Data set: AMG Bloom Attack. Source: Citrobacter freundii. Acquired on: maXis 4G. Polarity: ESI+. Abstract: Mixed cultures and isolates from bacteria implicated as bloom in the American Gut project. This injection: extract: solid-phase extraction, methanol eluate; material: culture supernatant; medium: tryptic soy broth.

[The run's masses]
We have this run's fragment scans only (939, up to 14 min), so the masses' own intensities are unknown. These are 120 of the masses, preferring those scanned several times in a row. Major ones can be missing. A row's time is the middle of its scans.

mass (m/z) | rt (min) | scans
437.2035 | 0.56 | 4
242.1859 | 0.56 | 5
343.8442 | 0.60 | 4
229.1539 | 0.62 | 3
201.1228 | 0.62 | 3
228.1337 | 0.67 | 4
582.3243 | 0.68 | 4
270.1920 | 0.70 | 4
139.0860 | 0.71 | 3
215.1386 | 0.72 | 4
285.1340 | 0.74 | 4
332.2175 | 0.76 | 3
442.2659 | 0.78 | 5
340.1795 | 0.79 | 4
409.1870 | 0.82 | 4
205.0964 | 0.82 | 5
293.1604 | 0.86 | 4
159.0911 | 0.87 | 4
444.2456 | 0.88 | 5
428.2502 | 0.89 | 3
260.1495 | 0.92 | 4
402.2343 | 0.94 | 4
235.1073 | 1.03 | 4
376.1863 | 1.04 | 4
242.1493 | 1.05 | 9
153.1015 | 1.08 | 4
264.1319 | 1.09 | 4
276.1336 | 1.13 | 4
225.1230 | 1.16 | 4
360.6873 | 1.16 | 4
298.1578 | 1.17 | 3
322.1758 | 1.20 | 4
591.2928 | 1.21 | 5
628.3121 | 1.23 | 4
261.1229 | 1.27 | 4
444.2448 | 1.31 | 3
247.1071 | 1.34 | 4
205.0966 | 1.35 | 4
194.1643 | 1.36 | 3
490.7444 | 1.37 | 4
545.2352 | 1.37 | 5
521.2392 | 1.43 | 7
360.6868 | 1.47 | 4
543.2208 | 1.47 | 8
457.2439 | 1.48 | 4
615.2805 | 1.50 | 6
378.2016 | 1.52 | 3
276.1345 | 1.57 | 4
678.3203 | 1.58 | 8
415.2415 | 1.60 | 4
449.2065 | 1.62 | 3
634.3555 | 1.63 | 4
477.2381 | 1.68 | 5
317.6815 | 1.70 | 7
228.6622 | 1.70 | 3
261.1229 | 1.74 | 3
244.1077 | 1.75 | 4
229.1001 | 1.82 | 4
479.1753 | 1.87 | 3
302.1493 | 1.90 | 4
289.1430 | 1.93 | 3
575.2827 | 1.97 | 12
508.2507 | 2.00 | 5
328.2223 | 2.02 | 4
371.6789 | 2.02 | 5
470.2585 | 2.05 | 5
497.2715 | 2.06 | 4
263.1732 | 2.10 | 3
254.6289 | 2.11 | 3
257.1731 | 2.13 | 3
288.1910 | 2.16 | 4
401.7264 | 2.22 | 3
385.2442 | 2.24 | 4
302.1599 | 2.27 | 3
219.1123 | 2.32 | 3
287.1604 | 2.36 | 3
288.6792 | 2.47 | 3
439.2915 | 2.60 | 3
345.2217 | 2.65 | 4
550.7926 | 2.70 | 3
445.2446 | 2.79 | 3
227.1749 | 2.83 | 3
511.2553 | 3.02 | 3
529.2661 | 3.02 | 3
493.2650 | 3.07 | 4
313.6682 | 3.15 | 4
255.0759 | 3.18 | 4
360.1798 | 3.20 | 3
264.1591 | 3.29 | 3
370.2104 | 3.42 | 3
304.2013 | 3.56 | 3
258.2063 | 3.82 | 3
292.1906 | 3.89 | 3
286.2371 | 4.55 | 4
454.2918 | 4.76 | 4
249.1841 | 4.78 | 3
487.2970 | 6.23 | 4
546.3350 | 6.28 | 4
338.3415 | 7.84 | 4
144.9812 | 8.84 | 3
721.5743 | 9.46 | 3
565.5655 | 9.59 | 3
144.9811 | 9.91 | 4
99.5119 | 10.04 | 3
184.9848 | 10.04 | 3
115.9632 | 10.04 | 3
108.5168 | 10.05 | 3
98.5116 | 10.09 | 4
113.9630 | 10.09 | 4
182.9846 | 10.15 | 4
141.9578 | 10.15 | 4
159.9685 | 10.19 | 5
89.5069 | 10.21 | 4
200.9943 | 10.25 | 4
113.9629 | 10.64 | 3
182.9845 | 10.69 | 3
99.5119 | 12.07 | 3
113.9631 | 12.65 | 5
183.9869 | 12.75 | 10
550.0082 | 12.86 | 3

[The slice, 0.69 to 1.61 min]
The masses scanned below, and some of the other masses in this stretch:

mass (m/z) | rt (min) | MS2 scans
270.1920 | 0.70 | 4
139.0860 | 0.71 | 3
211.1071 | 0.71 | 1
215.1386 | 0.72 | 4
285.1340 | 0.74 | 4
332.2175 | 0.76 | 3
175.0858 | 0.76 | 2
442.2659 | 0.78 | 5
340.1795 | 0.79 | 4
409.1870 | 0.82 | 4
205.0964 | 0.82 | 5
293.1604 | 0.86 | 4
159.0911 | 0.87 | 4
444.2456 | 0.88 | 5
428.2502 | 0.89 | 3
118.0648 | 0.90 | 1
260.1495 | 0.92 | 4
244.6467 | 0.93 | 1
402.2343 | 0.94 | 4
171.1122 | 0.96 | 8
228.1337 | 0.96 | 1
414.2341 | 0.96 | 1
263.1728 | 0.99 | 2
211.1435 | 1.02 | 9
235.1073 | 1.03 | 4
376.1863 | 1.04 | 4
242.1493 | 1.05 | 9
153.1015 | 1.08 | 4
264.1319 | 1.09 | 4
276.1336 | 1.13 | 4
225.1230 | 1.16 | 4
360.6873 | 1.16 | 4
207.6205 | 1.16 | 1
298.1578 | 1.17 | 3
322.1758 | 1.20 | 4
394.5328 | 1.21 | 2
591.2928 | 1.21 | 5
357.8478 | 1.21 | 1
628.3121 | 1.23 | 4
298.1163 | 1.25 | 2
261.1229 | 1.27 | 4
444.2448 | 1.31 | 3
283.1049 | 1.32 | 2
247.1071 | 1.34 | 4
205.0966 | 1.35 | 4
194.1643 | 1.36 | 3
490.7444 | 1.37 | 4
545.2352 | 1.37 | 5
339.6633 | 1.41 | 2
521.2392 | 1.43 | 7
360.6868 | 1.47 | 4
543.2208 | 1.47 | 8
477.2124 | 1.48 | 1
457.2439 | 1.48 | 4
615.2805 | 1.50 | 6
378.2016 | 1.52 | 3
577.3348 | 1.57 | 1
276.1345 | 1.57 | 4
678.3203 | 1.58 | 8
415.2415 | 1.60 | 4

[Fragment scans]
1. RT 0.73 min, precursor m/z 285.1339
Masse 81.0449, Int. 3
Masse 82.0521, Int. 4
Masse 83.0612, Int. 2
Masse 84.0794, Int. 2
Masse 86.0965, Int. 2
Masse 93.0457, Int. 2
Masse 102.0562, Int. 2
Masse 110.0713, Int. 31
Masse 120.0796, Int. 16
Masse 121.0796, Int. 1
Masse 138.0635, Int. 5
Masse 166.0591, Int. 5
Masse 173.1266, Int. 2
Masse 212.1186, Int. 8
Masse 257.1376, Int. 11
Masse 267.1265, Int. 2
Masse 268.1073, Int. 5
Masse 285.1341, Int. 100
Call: Tentatively CYCLO(-HIS-PHE), O=C1NC(Cc2cnc[nH]2)C(=O)NC1Cc1ccccc1 or a related isomer (C15H16N4O2, [M+H]+). Confidence 0.69.
Peaks: 285.1341 C15H17N4O2+ (precursor); 268.1073 C15H14N3O2+; 257.1376 C14H17N4O+; 212.1186 C13H14N3+; 166.0591 C7H8N3O2+; 120.0796 C8H10N+; 110.0713 C5H8N3+; 102.0562 C4H8NO2+; 93.0457 C5H5N2+; 86.0965 C5H12N+; 84.0794 C5H10N+; 83.0612 C4H7N2+; 81.0449 C4H5N2+

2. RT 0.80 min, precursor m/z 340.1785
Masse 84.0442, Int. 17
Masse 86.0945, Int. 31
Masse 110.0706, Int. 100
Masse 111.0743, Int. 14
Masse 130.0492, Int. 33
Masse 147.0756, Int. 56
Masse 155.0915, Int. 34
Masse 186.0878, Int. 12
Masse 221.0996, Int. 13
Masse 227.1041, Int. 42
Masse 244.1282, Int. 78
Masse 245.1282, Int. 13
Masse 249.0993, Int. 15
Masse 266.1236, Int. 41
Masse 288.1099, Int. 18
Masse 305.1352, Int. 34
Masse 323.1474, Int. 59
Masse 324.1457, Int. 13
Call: Tentatively Alogliptin, Cn1c(=O)cc(N2CCCC(N)C2)n(Cc2ccccc2C#N)c1=O or a related isomer (C18H21N5O2, [M+H]+). This scan alone may not settle the call. Confidence 0.55.
Peaks: 324.1457 C17H18N5O2+; 323.1474 C18H19N4O2+; 245.1282 C14H17N2O2+; 155.0915 C6H11N4O+; 110.0706 C5H8N3+; 84.0442 C4H6NO+
Candidates for C18H21N5O2 [M+H]+, with the chance of each: Alogliptin, Cn1c(=O)cc(N2CCCC(N)C2)n(Cc2ccccc2C#N)c1=O (0.34); other (0.66)

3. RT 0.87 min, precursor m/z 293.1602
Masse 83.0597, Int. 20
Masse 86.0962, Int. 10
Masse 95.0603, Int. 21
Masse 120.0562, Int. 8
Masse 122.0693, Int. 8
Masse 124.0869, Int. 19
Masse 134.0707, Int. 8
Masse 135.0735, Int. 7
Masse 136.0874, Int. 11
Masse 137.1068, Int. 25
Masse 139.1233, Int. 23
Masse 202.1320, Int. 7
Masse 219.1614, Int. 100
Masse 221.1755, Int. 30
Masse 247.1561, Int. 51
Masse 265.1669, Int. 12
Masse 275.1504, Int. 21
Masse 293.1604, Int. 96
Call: Composition C14H21N4O3+; not identified further. Confidence 0.99. Class: Carboxylic acids and derivatives.
Peaks: 293.1604 C14H21N4O3+ (precursor); 275.1504 C14H19N4O2+; 265.1669 C13H21N4O2+; 247.1561 C13H19N4O+; 221.1755 C12H21N4+; 202.1320 C12H16N3+; 139.1233 C8H15N2+; 137.1068 C8H13N2+; 136.0874 C7H10N3+; 134.0707 C7H8N3+; 124.0869 C6H10N3+; 120.0562 C6H6N3+; 95.0603 C5H7N2+; 86.0962 C5H12N+; 83.0597 C4H7N2+
Candidates for C14H20N4O3 [M+H]+, with the chance of each: CC(C)CC1NC=CN(C(Cc2cnc[nH]2)C(=O)O)C1=O (in silico) (0.10); other (0.90)

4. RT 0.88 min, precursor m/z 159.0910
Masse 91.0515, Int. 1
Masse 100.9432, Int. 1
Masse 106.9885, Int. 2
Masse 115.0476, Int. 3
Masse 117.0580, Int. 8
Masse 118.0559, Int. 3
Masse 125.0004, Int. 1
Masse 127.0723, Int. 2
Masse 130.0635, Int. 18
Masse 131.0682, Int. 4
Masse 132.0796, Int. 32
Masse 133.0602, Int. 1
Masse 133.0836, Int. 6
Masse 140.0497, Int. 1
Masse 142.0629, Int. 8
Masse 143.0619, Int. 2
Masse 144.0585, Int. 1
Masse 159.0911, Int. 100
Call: Ion C10H11N2+, likely [M+H]+ of C10H10N2; structure open. This scan alone may not settle the call. Confidence 0.90.
Peaks: 159.0911 C10H11N2+ (precursor); 132.0796 C9H10N+; 130.0635 C9H8N+
Candidates for C10H10N2 [M+H]+, with the chance of each: 1,5-Naphthalenediamine, Nc1cccc2c(N)cccc12 (0.23); other (0.77)

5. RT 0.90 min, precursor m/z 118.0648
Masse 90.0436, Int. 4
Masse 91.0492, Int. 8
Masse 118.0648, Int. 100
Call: Composition C8H8N+; not identified further. This scan alone may not settle the call.

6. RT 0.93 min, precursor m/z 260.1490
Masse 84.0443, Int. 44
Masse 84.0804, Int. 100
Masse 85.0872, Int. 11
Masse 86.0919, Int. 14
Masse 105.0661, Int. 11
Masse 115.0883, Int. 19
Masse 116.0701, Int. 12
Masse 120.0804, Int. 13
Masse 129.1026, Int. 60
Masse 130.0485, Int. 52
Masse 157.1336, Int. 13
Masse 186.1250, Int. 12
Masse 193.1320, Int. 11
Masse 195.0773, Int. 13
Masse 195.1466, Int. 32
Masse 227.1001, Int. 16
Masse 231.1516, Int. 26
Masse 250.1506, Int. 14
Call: Tentatively 1,N6-Hydroxy-epoxyoctenal-adenine, CCCCCC(O)c1cnc2c3[nH]cnc3ncn12 or a related isomer (C13H17N5O, [M+H]+). This spectrum alone may not be enough to confirm it. Confidence 0.59.
Peaks: 193.1320 C11H17N2O+; 129.1026 C6H13N2O+; 120.0804 C8H10N+; 84.0804 C5H10N+; 84.0443 C4H6NO+
Candidates for C13H17N5O [M+H]+, with the chance of each: 1,N6-Hydroxy-epoxyoctenal-adenine, CCCCCC(O)c1cnc2c3[nH]cnc3ncn12 (0.44); other (0.56)

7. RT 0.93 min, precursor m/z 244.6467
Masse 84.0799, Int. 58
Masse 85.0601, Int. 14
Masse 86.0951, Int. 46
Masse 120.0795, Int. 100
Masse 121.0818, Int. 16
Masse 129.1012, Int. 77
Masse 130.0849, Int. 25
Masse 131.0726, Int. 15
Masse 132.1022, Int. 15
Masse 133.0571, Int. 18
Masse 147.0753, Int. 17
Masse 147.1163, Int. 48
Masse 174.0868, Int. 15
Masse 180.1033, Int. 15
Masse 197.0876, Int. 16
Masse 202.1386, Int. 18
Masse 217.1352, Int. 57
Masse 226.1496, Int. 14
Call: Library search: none. Formula: undetermined.

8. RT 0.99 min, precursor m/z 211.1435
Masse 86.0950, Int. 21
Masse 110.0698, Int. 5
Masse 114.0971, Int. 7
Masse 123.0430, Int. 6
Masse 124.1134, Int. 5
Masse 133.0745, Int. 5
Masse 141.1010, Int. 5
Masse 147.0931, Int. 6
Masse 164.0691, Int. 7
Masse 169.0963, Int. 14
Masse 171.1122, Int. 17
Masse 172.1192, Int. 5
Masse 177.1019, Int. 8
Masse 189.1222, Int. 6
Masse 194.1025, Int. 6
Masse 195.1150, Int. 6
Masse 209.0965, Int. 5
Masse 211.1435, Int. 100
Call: Composition C11H19N2O2+; not identified further. This scan alone may not settle the call. Confidence 0.96.
Peaks: 211.1435 C11H19N2O2+ (precursor); 177.1019 C10H13N2O+; 171.1122 C8H15N2O2+; 169.0963 C8H13N2O2+; 147.0931 C9H11N2+; 141.1010 C7H13N2O+; 133.0745 C8H9N2+; 124.1134 C8H14N+; 123.0430 C7H7O2+; 86.0950 C5H12N+

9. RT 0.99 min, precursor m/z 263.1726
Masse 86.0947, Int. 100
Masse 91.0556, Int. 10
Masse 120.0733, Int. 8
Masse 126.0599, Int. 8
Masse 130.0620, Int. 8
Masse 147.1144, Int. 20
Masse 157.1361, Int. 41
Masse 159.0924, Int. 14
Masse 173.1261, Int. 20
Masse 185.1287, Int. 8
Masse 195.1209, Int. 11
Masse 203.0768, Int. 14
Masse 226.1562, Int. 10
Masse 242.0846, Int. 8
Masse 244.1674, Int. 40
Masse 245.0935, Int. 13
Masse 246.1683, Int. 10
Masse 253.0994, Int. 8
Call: Best ion formula, uncertain: C15H23N2O2+. This scan alone may not settle the call. Some main peaks are unassigned, so the spectrum may be mixed.

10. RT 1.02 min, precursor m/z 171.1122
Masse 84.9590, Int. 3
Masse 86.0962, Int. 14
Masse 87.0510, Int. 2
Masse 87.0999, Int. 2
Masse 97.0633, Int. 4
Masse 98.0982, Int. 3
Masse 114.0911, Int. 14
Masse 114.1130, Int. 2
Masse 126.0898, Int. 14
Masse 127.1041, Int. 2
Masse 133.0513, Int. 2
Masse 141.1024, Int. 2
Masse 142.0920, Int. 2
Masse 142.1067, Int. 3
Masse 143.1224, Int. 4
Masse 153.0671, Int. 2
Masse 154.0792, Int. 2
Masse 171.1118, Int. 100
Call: Ion C8H15N2O2+, likely [M+H]+ of C8H14N2O2; structure open. This scan alone may not settle the call. Confidence 0.84.
Peaks: 171.1118 C8H15N2O2+ (precursor); 141.1024 C7H13N2O+; 126.0898 C7H12NO+; 114.0911 C6H12NO+; 97.0633 C6H9O+; 86.0962 C5H12N+
Candidates, with the chance of each: Gly-Leu, CC(C)CC(NC(=O)CN)C(=O)O as [M+H-H2O]+ (0.09); 3-butylpiperazine-2,5-dione, CCCCC1NC(=O)CNC1=O as [M+H]+ (0.03); other (0.88)

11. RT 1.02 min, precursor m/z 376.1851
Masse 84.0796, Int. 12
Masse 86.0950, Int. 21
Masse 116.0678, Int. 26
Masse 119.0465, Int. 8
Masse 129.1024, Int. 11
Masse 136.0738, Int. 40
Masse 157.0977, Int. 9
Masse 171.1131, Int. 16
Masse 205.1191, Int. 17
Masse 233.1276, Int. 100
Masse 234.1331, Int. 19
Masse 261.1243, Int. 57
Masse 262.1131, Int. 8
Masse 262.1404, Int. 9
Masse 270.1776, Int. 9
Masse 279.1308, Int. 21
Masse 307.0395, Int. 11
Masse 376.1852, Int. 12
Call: Tentatively Pro-Tyr-Pro, O=C(NC(Cc1ccc(O)cc1)C(=O)N1CCCC1C(=O)O)C1CCCN1 or a related isomer (C19H25N3O5, [M+H]+). Confidence 0.51.
Peaks: 376.1852 C19H26N3O5+ (precursor); 279.1308 C14H19N2O4+; 262.1404 C10H20N3O5+; 261.1243 C14H17N2O3+; 233.1276 C13H17N2O2+; 205.1191 C8H17N2O4+; 171.1131 C8H15N2O2+; 157.0977 C7H13N2O2+; 136.0738 C8H10NO+; 129.1024 C6H13N2O+; 119.0465 C3H7N2O3+; 86.0950 C5H12N+; 84.0796 C5H10N+
Candidates for C19H25N3O5 [M+H]+, with the chance of each: Pro-Tyr-Pro, O=C(NC(Cc1ccc(O)cc1)C(=O)N1CCCC1C(=O)O)C1CCCN1 (0.17); other (0.83)

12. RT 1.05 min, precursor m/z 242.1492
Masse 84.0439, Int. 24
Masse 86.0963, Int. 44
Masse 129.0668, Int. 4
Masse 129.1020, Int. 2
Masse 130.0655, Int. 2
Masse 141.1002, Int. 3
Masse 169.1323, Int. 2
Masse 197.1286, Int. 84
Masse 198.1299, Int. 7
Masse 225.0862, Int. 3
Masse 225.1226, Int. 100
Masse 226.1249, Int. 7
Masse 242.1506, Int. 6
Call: Tentatively CC(C)CC1NC(=O)C(CCC(N)=O)NC1=O or a related isomer (C11H19N3O3, [M+H]+). Confidence 0.62.
Peaks: 242.1506 C11H20N3O3+ (precursor); 225.1226 C11H17N2O3+; 197.1286 C10H17N2O2+; 86.0963 C5H12N+; 84.0439 C4H6NO+

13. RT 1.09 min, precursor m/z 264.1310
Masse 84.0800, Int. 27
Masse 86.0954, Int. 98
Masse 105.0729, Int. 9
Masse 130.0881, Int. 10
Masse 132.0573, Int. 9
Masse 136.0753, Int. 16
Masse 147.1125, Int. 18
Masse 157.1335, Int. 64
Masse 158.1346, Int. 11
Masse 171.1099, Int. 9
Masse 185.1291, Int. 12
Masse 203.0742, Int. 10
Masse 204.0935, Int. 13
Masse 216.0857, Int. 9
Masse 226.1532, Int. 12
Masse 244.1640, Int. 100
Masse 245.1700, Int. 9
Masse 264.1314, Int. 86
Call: Comes out with scan 12, and together they fit one molecule, C11H19N3O3, as [M+H]+ there and [M+Na]+ here. That would make the ion C11H19N3NaO3+.
Peaks: 264.1314 C11H19N3NaO3+ (precursor); 185.1291 C9H17N2O2+; 171.1099 C6H16N2NaO2+; 157.1335 C8H17N2O+; 136.0753 C8H10NO+; 86.0954 C5H12N+; 84.0800 C5H10N+

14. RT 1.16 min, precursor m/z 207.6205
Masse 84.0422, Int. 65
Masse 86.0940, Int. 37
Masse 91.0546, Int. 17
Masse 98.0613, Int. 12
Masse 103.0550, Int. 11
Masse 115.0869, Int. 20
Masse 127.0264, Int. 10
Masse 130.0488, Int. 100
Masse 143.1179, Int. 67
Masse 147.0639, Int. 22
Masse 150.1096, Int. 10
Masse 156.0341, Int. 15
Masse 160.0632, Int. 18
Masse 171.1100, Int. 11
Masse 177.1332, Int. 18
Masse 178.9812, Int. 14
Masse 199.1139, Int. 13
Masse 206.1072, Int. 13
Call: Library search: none. Formula: undetermined.

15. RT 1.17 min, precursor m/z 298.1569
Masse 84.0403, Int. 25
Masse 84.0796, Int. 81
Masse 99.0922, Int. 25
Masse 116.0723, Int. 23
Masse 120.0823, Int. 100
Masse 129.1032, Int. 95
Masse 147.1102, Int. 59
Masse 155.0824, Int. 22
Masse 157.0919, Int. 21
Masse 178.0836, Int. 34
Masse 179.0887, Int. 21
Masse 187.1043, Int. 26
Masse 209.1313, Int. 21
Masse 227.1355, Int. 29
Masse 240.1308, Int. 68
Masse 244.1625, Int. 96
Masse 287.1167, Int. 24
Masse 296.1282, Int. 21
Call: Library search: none. Formula: undetermined. Small ions: 99.0922 C5H11N2+, 84.0796 C5H10N+.

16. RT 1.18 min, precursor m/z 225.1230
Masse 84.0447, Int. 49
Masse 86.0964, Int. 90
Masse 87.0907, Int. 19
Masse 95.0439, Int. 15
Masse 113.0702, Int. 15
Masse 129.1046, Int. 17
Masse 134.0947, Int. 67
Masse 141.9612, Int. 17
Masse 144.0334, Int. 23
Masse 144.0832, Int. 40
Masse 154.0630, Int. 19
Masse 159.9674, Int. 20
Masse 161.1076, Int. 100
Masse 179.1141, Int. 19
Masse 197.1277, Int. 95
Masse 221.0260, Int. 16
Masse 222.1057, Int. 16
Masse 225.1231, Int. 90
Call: Best ion formula, uncertain: C11H17N2O3+. Confidence 0.61.
Peaks: 225.1231 C11H17N2O3+ (precursor); 197.1277 C10H17N2O2+; 161.1076 C10H13N2+; 134.0947 C9H12N+; 113.0702 C5H9N2O+; 87.0907 C4H11N2+; 86.0964 C5H12N+; 84.0447 C4H6NO+
Candidates, with the chance of each: Pyroglutamylleucine, CC(C)CC(NC(=O)C1CCC(=O)N1)C(=O)O as [M+H-H2O]+ (0.07); 2-amino-4-(2-amino-5-methylphenyl)-4-hydroxybutanoic acid, Cc1ccc(N)c(C(O)CC(N)C(=O)O)c1 as [M+H]+ (0.07); other (0.86)

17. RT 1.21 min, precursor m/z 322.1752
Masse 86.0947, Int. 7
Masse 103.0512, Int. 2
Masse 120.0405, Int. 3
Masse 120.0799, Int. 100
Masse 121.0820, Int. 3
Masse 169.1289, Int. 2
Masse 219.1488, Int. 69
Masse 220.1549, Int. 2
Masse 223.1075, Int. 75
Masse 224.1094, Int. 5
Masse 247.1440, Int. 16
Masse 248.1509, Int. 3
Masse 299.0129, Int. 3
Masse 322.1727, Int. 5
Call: Likely Val-Phe-Gly, CC(C)C(N)C(=O)NC(Cc1ccccc1)C(=O)NCC(=O)O or a close isomer (C16H23N3O4, [M+H]+). Confidence 0.78. Class: Polypeptides.
Peaks: 322.1727 C16H24N3O4+ (precursor); 247.1440 C14H19N2O2+; 223.1075 C11H15N2O3+; 219.1488 C13H19N2O+; 120.0799 C8H10N+; 86.0947 C5H12N+

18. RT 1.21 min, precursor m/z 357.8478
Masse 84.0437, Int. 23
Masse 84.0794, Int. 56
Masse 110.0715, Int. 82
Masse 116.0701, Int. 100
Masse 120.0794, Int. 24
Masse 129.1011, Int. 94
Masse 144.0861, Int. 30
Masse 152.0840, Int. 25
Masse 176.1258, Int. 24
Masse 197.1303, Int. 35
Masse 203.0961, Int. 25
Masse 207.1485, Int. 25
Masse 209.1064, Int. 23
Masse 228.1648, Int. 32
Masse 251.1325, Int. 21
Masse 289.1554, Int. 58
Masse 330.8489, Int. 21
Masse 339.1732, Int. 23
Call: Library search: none. Formula: undetermined. Small ions: 116.0701 C5H10NO2+, 84.0794 C5H10N+.

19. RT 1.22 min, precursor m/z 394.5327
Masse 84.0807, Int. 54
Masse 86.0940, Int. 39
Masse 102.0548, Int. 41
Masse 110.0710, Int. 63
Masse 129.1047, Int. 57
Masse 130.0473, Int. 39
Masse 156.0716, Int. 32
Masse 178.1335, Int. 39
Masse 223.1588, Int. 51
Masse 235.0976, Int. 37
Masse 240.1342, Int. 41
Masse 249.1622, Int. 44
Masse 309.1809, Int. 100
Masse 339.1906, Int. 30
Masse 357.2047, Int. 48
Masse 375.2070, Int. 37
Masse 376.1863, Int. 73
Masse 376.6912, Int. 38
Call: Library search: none. Formula: undetermined. Small ions: 102.0548 C4H8NO2+, 84.0807 C5H10N+.

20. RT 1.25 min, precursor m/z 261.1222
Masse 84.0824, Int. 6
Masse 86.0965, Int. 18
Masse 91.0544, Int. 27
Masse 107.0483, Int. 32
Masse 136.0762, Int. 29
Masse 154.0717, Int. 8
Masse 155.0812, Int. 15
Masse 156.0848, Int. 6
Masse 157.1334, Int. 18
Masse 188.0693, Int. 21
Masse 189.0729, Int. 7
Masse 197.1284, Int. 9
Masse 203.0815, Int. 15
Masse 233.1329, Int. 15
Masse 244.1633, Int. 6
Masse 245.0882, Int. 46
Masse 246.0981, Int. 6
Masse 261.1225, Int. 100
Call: Composition C14H17N2O3+; not identified further. Confidence 1.00. Class: Carboxylic acids and derivatives.
Peaks: 261.1225 C14H17N2O3+ (precursor); 203.0815 C11H11N2O2+; 188.0693 C11H10NO2+; 155.0812 C7H11N2O2+; 136.0762 C8H10NO+; 107.0483 C7H7O+; 91.0544 C7H7+; 86.0965 C5H12N+

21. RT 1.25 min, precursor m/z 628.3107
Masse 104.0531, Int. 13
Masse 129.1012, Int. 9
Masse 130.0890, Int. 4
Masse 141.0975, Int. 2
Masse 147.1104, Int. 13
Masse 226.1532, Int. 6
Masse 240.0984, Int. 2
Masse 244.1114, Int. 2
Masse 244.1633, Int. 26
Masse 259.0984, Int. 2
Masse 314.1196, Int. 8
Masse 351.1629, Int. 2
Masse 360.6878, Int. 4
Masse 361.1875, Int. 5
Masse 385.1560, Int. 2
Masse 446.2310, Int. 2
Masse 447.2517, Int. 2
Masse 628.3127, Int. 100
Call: Ion C27H46N7O8S+, likely [M+H]+ of C27H45N7O8S; structure open. This scan alone may not settle the call. Confidence 0.89.
Peaks: 628.3127 C27H46N7O8S+ (precursor); 129.1012 C6H13N2O+; 104.0531 C4H10NS+
Candidates for C27H45N7O8S [M+H]+, with the chance of each: CSCCC(NC(=O)C(C)NC(=O)C1CCC(=O)N1)C(=O)NC(C)C(=O)N1CCCC1C(=O)NC(CCCCN)C(=O)O (in silico) (0.16); other (0.84)

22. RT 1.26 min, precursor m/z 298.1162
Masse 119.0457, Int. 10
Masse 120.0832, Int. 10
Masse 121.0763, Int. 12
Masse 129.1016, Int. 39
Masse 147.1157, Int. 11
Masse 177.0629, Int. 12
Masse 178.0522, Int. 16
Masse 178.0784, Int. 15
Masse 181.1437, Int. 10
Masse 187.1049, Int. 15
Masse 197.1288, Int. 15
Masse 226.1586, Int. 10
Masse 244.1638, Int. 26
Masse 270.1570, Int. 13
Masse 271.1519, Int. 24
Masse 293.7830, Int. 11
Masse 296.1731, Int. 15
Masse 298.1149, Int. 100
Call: Composition C14H17N3NaO3+; not identified further. Another ion of the same compound would help confirm this.

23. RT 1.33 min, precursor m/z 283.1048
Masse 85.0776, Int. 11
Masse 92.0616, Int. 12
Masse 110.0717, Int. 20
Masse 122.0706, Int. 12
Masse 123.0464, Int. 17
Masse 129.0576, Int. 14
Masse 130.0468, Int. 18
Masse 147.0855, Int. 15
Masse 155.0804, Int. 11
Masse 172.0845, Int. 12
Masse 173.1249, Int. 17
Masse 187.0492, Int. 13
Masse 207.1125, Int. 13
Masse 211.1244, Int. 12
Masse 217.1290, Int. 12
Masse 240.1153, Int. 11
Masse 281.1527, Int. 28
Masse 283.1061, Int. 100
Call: Best ion formula, uncertain: C14H16N2NaO3+. Another ion of the same compound would help confirm this.

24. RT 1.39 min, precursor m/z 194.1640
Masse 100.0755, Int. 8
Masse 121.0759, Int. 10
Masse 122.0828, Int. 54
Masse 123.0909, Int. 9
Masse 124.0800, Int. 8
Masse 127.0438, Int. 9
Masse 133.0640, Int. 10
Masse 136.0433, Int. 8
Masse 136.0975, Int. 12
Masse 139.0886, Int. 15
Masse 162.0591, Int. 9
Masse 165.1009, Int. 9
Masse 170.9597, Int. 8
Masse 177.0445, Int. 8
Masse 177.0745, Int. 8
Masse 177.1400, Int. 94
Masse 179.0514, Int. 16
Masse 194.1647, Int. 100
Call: Ion C11H20N3+, likely [M+H]+ of C11H19N3; structure open. Confidence 0.84. Class: Diazines. This scan alone may not settle the call.
Peaks: 194.1647 C11H20N3+ (precursor); 177.1400 C11H17N2+; 123.0909 C7H11N2+; 121.0759 C7H9N2+

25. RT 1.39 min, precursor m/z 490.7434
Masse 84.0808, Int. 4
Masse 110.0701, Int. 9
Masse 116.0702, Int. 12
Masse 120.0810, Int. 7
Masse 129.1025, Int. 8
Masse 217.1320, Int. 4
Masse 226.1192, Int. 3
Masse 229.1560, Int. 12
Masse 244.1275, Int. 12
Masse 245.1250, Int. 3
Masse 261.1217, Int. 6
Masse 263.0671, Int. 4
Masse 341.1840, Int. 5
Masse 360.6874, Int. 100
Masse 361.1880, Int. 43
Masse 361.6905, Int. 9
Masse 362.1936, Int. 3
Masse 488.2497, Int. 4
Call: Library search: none. Formula: undetermined. Small ions: 120.0810 C8H10N+, 116.0702 C5H10NO2+.

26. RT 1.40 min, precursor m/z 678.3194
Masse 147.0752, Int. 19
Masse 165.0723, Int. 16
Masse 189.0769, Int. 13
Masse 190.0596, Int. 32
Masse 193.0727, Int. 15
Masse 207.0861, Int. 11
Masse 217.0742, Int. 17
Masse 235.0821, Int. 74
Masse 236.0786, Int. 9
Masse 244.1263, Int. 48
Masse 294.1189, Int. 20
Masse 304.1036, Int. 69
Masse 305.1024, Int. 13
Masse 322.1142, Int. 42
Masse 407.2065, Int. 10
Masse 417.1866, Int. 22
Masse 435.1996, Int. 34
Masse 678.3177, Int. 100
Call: Best ion formula, uncertain: C29H44N9O10+. Confidence 0.84.
Peaks: 678.3177 C29H44N9O10+ (precursor); 236.0786 C9H10N5O3+; 217.0742 C15H9N2+; 193.0727 C8H9N4O2+; 147.0752 C5H11N2O3+

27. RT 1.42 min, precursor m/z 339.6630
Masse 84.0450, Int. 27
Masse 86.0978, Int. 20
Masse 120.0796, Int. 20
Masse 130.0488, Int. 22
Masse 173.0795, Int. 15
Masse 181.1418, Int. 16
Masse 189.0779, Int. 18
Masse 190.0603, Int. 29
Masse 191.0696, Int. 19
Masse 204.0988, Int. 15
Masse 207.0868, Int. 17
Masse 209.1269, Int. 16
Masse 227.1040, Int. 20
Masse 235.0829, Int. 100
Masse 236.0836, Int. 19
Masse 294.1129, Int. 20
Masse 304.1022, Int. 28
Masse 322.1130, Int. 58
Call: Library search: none. Formula: undetermined. Small ions: 86.0978 C5H12N+, 84.0450 C4H6NO+.

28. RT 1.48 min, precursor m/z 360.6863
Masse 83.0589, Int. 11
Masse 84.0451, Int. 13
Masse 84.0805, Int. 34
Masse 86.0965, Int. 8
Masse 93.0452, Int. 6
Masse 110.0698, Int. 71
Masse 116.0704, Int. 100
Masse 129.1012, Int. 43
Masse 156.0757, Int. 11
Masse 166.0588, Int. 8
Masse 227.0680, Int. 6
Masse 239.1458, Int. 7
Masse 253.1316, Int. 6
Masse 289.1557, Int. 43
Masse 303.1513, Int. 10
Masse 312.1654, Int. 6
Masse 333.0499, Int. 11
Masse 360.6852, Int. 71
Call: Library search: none. Formula: undetermined. Small ions: 116.0704 C5H10NO2+, 86.0965 C5H12N+, 84.0805 C5H10N+, 84.0451 C4H6NO+.

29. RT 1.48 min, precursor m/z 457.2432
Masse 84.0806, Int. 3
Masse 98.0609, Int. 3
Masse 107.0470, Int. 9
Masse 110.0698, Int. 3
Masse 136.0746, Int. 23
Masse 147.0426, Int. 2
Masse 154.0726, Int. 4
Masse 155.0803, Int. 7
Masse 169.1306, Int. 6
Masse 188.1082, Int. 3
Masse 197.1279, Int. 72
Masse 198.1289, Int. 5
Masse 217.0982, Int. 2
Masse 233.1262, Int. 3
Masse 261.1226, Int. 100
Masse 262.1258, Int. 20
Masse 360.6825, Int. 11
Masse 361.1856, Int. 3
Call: Tentatively Mabetailiamide, CC(C)C1NC(=O)C2CCCN2C(=O)C(Cc2ccc(O)cc2)NC(=O)C2CCCN2C1=O or a related isomer (C24H32N4O5, [M+H]+). Confidence 0.58. Class: Carboxylic acids and derivatives.
Peaks: 261.1226 C14H17N2O3+; 197.1279 C10H17N2O2+; 155.0803 C7H11N2O2+; 136.0746 C8H10NO+

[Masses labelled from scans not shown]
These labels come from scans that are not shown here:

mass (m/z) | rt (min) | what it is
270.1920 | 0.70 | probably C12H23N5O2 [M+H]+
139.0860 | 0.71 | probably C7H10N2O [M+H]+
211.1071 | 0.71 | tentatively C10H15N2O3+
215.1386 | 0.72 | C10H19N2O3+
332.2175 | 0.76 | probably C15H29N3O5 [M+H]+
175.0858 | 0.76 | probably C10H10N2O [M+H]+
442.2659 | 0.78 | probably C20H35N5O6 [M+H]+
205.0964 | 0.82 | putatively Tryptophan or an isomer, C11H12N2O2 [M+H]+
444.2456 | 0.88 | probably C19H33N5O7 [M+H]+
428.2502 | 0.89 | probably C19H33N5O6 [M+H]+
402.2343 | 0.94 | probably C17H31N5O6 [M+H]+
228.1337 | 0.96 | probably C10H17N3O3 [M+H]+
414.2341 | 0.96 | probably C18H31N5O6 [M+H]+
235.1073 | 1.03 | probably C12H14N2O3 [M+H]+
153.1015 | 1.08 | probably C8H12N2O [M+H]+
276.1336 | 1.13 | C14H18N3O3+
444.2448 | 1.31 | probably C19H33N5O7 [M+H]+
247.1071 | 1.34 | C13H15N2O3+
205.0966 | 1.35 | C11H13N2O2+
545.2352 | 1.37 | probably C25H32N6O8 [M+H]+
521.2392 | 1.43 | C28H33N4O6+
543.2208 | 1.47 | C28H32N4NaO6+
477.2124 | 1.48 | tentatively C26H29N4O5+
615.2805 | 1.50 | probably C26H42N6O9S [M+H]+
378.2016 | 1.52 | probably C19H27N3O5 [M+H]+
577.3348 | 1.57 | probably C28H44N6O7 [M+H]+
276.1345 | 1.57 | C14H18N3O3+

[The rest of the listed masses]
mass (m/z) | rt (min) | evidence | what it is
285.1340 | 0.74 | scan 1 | tentatively CYCLO(-HIS-PHE) or an isomer, C15H16N4O2 [M+H]+
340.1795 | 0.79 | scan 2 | tentatively Alogliptin or an isomer, C18H21N5O2 [M+H]+
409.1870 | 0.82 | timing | probably [2M+H]+ of the molecule that gives 205.0964 (putatively Tryptophan or an isomer)
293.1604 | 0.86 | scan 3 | C14H21N4O3+
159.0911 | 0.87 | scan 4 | probably C10H10N2 [M+H]+
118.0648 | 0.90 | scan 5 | probably C8H8N+
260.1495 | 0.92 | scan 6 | tentatively 1,N6-Hydroxy-epoxyoctenal-adenine or an isomer, C13H17N5O [M+H]+
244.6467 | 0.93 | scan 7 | unknown
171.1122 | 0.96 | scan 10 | probably C8H14N2O2 [M+H]+
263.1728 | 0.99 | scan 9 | tentatively C15H23N2O2+ (the spectrum may be mixed)
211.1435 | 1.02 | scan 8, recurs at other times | probably C11H19N2O2+ (perhaps background, or a peak's tail)
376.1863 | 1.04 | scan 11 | tentatively Pro-Tyr-Pro or an isomer, C19H25N3O5 [M+H]+
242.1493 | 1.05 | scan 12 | tentatively CC(C)CC1NC(=O)C(CCC(N)=O)NC1=O or an isomer, C11H19N3O3 [M+H]+
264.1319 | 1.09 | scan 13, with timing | probably [M+Na]+ of the molecule that gives 242.1493 (tentatively CC(C)CC1NC(=O)C(CCC(N)=O)NC1=O or an isomer)
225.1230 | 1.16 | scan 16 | tentatively C11H17N2O3+
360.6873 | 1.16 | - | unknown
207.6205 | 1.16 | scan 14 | unknown
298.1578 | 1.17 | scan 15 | unknown
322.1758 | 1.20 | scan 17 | likely Val-Phe-Gly or an isomer, C16H23N3O4 [M+H]+
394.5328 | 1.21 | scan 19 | unknown
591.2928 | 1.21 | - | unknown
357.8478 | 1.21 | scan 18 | unknown
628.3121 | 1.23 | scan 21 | probably C27H45N7O8S [M+H]+
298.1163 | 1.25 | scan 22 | probably C14H17N3NaO3+
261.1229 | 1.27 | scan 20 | C14H17N2O3+
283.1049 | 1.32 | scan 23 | tentatively C14H16N2NaO3+
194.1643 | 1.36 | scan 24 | probably C11H19N3 [M+H]+
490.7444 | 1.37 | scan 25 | unknown
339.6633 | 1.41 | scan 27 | unknown
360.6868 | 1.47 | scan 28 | unknown
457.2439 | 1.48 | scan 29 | tentatively Mabetailiamide or an isomer, C24H32N4O5 [M+H]+
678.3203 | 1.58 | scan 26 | tentatively C29H44N9O10+
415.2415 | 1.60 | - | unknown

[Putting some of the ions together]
- At 0.82 min, 2 masses probably come from one molecule, putatively Tryptophan or an isomer (C11H12N2O2): 205.0964 [M+H]+ and 409.1870 [2M+H]+.
- At 1.05 min, 2 masses probably come from one molecule, tentatively CC(C)CC1NC(=O)C(CCC(N)=O)NC1=O or an isomer (C11H19N3O3): 242.1493 [M+H]+ and 264.1319 [M+Na]+.